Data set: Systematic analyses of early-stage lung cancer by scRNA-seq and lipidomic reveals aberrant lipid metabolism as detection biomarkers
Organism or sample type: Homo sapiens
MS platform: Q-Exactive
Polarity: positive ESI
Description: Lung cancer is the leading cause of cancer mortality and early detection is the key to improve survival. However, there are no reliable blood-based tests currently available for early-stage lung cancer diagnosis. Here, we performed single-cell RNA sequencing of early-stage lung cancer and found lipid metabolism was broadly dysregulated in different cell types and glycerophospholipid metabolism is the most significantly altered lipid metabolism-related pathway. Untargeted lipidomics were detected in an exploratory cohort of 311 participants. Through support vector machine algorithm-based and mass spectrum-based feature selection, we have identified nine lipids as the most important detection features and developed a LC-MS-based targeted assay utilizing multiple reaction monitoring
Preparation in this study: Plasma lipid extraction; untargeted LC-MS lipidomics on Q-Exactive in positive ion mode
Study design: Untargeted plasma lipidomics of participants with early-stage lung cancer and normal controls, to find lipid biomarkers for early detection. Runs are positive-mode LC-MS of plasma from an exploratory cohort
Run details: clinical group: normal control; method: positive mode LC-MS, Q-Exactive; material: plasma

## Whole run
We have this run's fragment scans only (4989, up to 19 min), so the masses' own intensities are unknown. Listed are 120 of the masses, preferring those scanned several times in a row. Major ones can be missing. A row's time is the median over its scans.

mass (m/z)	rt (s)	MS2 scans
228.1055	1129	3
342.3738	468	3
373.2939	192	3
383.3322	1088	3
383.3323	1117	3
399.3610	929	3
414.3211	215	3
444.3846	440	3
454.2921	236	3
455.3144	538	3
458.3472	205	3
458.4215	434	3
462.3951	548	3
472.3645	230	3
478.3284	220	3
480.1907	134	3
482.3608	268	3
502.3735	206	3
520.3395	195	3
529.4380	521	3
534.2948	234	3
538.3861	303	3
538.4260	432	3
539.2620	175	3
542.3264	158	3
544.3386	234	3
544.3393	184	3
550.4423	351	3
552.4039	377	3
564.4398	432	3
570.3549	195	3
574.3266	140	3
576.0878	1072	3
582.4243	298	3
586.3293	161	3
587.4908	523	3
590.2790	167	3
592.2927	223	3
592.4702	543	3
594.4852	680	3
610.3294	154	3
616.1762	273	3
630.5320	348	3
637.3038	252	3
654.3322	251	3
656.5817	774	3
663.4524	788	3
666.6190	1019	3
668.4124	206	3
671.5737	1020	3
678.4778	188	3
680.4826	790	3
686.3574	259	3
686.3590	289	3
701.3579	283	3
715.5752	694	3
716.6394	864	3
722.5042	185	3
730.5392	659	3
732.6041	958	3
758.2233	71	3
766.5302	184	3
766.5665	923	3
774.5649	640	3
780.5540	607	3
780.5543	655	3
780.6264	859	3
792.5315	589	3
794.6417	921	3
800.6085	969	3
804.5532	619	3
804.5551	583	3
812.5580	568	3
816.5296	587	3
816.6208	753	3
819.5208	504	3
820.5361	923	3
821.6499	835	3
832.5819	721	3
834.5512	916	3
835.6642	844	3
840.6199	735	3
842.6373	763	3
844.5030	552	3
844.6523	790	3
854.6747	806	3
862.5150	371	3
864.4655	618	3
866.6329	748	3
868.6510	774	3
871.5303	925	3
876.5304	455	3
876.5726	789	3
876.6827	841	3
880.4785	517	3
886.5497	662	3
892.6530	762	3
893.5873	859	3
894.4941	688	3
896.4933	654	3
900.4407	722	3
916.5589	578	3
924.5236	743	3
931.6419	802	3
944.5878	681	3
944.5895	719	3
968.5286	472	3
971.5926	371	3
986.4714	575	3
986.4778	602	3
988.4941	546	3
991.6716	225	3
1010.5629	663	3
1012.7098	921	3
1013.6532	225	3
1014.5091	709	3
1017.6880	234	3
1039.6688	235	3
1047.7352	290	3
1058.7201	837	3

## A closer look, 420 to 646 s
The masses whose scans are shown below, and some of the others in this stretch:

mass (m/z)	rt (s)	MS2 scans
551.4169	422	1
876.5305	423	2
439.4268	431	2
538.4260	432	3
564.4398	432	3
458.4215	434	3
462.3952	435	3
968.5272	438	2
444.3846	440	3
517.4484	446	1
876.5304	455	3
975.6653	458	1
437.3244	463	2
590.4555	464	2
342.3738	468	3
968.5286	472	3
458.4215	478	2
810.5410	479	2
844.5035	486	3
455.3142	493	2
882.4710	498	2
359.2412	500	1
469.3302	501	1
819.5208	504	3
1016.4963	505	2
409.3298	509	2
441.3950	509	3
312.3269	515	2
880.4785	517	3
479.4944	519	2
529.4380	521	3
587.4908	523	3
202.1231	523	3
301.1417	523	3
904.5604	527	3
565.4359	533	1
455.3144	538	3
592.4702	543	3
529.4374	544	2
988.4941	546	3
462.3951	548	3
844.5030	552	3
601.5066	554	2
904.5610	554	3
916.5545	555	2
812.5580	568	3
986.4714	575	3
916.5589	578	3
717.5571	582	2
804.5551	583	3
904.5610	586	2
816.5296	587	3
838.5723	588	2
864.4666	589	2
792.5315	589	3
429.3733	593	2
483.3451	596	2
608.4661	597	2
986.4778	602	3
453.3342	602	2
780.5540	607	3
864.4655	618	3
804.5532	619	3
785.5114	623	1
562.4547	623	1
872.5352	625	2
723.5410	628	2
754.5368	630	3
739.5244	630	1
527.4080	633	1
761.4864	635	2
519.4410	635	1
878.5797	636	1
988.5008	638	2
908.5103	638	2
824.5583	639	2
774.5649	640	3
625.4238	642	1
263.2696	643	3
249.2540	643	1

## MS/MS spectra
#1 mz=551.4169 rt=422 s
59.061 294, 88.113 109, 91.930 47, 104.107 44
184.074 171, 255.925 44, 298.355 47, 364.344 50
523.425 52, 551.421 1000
Best ion formula, uncertain: C28H60N2O6P+. Confidence 0.59.
Assigned peaks:
  59.061 C2H7N2+
  88.113 C5H14N+
  104.107 C5H14NO+
  523.425 C27H60N2O5P+
  551.421 precursor
Candidates for C28H59N2O6P [M+H]+, with the chance of each:
  CCCCCCCCCCCCCCCCCC(=O)NCC(COP(=O)([O-])OCC[N+](C)(C)C)OCC, p=12%
  not listed, p=88%

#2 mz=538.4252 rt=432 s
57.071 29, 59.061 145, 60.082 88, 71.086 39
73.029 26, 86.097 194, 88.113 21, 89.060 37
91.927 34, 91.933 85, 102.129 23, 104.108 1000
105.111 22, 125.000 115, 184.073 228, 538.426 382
Ion formula C28H61NO6P+; adduct and structure open. Confidence 1.00.
Assigned peaks:
  60.082 C3H10N+
  86.097 C5H12N+
  104.108 C5H14NO+
  125.000 C2H6O4P+
  538.426 precursor

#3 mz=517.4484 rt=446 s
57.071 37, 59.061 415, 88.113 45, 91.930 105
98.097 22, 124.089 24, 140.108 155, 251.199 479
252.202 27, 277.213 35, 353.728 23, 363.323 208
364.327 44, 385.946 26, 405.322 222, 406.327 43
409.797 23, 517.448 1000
By mass alone: 88.113 C5H14N+, 59.061 C2H7N2+, 57.071 C4H9+. No formula scored well. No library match.

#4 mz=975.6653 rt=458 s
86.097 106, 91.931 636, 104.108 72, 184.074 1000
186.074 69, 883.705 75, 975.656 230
By mass alone: 104.108 C5H14NO+, 86.097 C5H12N+. No formula scored well. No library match.

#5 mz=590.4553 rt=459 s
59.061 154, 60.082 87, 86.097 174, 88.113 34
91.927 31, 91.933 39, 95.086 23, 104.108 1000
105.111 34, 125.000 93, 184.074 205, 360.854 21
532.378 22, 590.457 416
Ion formula C32H65NO6P+; adduct and structure open. Confidence 0.98. Likely class: Glycerophospholipids.
Assigned peaks:
  60.082 C3H10N+
  86.097 C5H12N+
  104.108 C5H14NO+
  125.000 C2H6O4P+
  590.457 precursor

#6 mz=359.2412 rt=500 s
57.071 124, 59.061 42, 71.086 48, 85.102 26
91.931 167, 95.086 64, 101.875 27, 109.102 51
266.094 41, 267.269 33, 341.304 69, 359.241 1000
Ion formula C17H36NaO6+; adduct and structure open. This ion alone may not settle the call.

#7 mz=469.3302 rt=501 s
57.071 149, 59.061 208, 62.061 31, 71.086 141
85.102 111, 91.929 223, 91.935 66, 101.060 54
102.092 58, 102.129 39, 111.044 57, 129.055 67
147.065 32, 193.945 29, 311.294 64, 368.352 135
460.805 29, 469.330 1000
Best ion formula, uncertain: C28H46NaO4+. This ion alone may not settle the call.

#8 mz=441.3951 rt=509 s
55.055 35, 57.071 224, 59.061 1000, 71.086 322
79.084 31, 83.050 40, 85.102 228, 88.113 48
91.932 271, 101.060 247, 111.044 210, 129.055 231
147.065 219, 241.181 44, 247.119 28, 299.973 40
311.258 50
C27H53O4+; most likely C27H52O4 as [M+H]+. No structure assigned. Confidence 0.89.
Assigned peaks:
  57.071 C4H9+
  71.086 C5H11+
  83.050 C5H7O+
  85.102 C6H13+
  101.060 C5H9O2+
  111.044 C6H7O2+
  129.055 C6H9O3+
  147.065 C6H11O4+
  241.181 C14H25O3+
  311.258 C19H35O3+
Candidates for C27H52O4 [M+H]+, with the chance of each:
  CCCCCCCCCCCCCOC(=O)CCCCC(=O)OCCCCCCCC (in silico), p=14%
  not listed, p=86%

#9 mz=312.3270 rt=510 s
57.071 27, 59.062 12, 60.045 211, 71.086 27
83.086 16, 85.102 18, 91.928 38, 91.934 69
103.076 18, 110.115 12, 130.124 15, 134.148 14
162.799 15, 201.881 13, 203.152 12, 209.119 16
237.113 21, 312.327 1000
Best ion formula, uncertain: C20H42NO+. A better scan would help confirm this. Confidence 0.83.
Assigned peaks:
  57.071 C4H9+
  60.045 C2H6NO+
  71.086 C5H11+
  83.086 C6H11+
  85.102 C6H13+
  130.124 C7H16NO+
  312.327 precursor
Candidates for C20H41NO [M+H]+, with the chance of each:
  N-octadecylacetamide, CCCCCCCCCCCCCCCCCCNC(C)=O, p=8%
  4-hexadecylmorpholine, CCCCCCCCCCCCCCCCN1CCOCC1, p=3%
  not listed, p=89%

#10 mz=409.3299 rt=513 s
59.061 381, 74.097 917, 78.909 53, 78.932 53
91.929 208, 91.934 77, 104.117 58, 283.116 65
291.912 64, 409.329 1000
By mass alone: 74.097 C4H12N+, 59.061 C2H7N2+. No formula scored well. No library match.

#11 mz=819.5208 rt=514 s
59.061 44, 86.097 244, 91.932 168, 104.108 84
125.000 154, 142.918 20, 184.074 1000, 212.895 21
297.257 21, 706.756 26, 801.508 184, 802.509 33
By mass alone: 104.108 C5H14NO+, 86.097 C5H12N+. No formula scored well. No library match.

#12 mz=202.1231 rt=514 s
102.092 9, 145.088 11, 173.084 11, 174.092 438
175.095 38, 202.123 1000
Tentatively 6-ethoxy-2,4-dimethylquinoline, CCOc1ccc2nc(C)cc(C)c2c1 (C13H15NO, [M+H]+). Confidence 0.66.
Assigned peaks:
  174.092 C11H12NO+
  202.123 precursor
Candidates for C13H15NO [M+H]+, with the chance of each:
  6-ethoxy-2,4-dimethylquinoline, CCOc1ccc2nc(C)cc(C)c2c1, p=66%
  not listed, p=34%

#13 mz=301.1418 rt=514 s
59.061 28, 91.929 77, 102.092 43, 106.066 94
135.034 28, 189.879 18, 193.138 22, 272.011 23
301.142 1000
By mass alone: 106.066 C7H8N+, 59.061 C2H7N2+. No formula scored well. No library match.

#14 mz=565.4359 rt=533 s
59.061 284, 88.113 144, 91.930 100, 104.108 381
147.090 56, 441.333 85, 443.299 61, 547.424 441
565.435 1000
By mass alone: 104.108 C5H14NO+, 88.113 C5H14N+, 59.061 C2H7N2+. No formula scored well. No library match.

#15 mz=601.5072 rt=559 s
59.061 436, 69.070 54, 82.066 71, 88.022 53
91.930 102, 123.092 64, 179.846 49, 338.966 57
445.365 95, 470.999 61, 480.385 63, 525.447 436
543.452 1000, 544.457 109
By mass alone: 123.092 C7H11N2+, 82.066 C5H8N+, 69.070 C5H9+, 59.061 C2H7N2+. No formula scored well. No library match.

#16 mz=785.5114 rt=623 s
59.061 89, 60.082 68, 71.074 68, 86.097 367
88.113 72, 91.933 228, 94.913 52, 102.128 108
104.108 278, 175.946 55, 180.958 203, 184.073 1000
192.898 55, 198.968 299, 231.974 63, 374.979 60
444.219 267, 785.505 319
By mass alone: 104.108 C5H14NO+, 102.128 C6H16N+, 88.113 C5H14N+, 86.097 C5H12N+, 60.082 C3H10N+, 59.061 C2H7N2+. No formula scored well. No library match.

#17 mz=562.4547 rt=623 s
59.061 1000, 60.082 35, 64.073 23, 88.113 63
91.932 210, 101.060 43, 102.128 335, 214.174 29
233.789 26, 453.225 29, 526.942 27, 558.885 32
By mass alone: 102.128 C6H16N+, 88.113 C5H14N+, 59.061 C2H7N2+. No formula scored well. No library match.

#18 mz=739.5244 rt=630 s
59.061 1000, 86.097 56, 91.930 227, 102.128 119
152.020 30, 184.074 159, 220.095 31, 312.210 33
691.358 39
By mass alone: 102.128 C6H16N+, 86.097 C5H12N+, 59.061 C2H7N2+. No formula scored well. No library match.

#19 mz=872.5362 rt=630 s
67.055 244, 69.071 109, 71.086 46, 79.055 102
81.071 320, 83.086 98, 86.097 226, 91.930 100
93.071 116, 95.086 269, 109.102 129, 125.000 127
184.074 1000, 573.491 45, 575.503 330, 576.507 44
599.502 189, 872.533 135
Best ion formula, uncertain: C47H80NNaO10P+. This ion alone may not settle the call. Confidence 0.60.
Assigned peaks:
  67.055 C5H7+
  69.071 C5H9+
  71.086 C5H11+
  79.055 C6H7+
  81.071 C6H9+
  83.086 C6H11+
  86.097 C5H12N+
  93.071 C7H9+
  95.086 C7H11+
  109.102 C8H13+

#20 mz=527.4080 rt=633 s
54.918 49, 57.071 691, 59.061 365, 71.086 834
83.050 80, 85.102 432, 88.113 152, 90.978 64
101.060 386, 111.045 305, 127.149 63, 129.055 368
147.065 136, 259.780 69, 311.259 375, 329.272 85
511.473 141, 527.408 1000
By mass alone: 127.149 C9H19+, 88.113 C5H14N+, 85.102 C6H13+, 71.086 C5H11+, 59.061 C2H7N2+, 57.071 C4H9+. Ranked ion formulas (unconfirmed): C29H55N2O6+, score 0.12. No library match.

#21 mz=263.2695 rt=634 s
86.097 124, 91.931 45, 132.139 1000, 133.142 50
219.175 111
Best ion formula, uncertain: C14H35N2O2+. Confidence 0.78.
Assigned peaks:
  86.097 C5H12N+
  132.139 C7H18NO+

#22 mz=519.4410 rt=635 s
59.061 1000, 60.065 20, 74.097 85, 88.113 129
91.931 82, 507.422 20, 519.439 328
Ion formula C31H60NaO4+; adduct and structure open. This ion alone may not settle the call. Much of the strong signal is not assigned to this ion.

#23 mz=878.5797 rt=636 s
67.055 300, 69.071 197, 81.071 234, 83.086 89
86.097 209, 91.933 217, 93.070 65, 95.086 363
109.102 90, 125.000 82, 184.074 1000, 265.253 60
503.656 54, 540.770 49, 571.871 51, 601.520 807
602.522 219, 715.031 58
Best ion formula, uncertain: C45H85NO13P+. Confidence 0.58.
Assigned peaks:
  67.055 C5H7+
  69.071 C5H9+
  81.071 C6H9+
  83.086 C6H11+
  93.070 C7H9+
  95.086 C7H11+
  109.102 C8H13+
  125.000 C2H6O4P+
  265.253 C18H33O+
  601.520 C39H69O4+

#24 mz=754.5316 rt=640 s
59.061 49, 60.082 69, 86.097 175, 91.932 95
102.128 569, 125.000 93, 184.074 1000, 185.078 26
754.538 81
Tentatively the lipid PC 34:4 (C42H76NO8P, [M+H]+). Confidence 0.64.
Assigned peaks:
  60.082 C3H10N+
  86.097 C5H12N+
  102.128 C6H16N+
  125.000 C2H6O4P+
  754.538 precursor

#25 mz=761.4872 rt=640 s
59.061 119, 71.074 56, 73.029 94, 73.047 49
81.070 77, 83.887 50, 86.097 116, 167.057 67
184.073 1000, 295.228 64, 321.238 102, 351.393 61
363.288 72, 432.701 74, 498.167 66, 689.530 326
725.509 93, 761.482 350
By mass alone: 86.097 C5H12N+, 81.070 C6H9+, 73.029 C3H5O2+, 59.061 C2H7N2+. No formula scored well. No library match.

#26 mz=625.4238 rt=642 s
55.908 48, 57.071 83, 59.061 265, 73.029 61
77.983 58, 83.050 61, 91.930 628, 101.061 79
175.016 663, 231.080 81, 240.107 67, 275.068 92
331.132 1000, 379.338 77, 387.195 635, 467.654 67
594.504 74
By mass alone: 73.029 C3H5O2+, 59.061 C2H7N2+, 57.071 C4H9+. No formula scored well. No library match.

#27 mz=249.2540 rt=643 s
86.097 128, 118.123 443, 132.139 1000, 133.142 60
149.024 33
By mass alone: 132.139 C7H18NO+, 118.123 C6H16NO+. No formula scored well. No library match.

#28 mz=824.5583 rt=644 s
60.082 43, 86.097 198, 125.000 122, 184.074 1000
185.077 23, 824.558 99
Likely the lipid PC 36:2 (C44H84NO8P, [M+K]+). This ion alone may not settle the call. Confidence 0.73.
Assigned peaks:
  60.082 C3H10N+
  86.097 C5H12N+
  824.558 precursor

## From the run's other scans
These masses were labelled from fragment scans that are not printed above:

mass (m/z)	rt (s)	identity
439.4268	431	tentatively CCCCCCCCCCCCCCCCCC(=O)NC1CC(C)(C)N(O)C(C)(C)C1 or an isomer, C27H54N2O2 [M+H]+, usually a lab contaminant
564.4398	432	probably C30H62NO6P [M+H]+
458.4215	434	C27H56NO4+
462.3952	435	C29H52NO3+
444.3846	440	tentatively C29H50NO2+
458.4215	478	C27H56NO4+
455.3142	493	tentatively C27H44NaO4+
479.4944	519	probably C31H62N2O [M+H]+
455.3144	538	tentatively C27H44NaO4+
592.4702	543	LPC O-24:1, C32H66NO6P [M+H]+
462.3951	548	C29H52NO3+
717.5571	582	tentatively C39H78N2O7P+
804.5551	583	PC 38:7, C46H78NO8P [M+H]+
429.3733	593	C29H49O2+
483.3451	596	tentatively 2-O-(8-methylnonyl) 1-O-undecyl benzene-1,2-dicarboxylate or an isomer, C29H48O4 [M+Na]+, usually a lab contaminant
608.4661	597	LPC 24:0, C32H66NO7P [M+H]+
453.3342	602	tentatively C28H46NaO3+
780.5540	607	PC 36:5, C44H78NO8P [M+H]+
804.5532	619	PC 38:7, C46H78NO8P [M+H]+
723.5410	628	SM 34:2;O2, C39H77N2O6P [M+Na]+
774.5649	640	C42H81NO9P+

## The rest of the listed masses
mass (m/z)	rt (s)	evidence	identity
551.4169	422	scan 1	tentatively C28H60N2O6P+
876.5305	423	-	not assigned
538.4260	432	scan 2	C28H61NO6P+
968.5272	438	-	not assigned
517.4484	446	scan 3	not assigned
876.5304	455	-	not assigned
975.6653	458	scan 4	not assigned
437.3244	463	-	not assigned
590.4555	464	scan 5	C32H65NO6P+
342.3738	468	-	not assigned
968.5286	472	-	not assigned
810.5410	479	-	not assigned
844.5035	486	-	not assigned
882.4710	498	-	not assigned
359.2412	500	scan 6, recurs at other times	probably C17H36NaO6+ (perhaps background, or a peak's tail)
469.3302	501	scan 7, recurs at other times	tentatively C28H46NaO4+ (perhaps background, or a peak's tail)
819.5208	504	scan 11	not assigned
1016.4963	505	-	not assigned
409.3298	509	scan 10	not assigned
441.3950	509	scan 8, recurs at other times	probably C27H52O4 [M+H]+ (perhaps background, or a peak's tail)
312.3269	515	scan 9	tentatively C20H42NO+
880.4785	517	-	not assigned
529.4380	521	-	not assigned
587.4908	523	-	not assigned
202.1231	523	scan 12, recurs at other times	tentatively 6-ethoxy-2,4-dimethylquinoline, C13H15NO [M+H]+ (perhaps background, or a peak's tail)
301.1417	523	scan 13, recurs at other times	not assigned (perhaps background, or a peak's tail)
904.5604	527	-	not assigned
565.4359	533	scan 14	not assigned
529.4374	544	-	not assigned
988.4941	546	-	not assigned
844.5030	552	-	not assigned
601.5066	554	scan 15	not assigned
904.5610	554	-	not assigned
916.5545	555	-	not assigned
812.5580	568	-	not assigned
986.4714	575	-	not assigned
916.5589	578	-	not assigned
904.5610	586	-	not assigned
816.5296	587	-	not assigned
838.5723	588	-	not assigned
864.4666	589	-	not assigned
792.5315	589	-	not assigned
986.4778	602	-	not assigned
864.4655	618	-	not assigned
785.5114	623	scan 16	not assigned
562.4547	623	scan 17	not assigned
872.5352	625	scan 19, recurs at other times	tentatively C47H80NNaO10P+ (perhaps background, or a peak's tail)
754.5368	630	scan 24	tentatively PC 34:4, C42H76NO8P [M+H]+
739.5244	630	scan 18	not assigned
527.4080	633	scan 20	not assigned
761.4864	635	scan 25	not assigned
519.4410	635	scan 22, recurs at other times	probably C31H60NaO4+ (the spectrum may be mixed) (perhaps background, or a peak's tail)
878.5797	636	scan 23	tentatively C45H85NO13P+
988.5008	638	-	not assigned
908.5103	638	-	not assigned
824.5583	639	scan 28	likely PC 36:2, C44H84NO8P [M+K]+
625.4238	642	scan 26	not assigned
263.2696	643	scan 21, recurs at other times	tentatively C14H35N2O2+ (perhaps background, or a peak's tail)
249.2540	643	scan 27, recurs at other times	not assigned (perhaps background, or a peak's tail)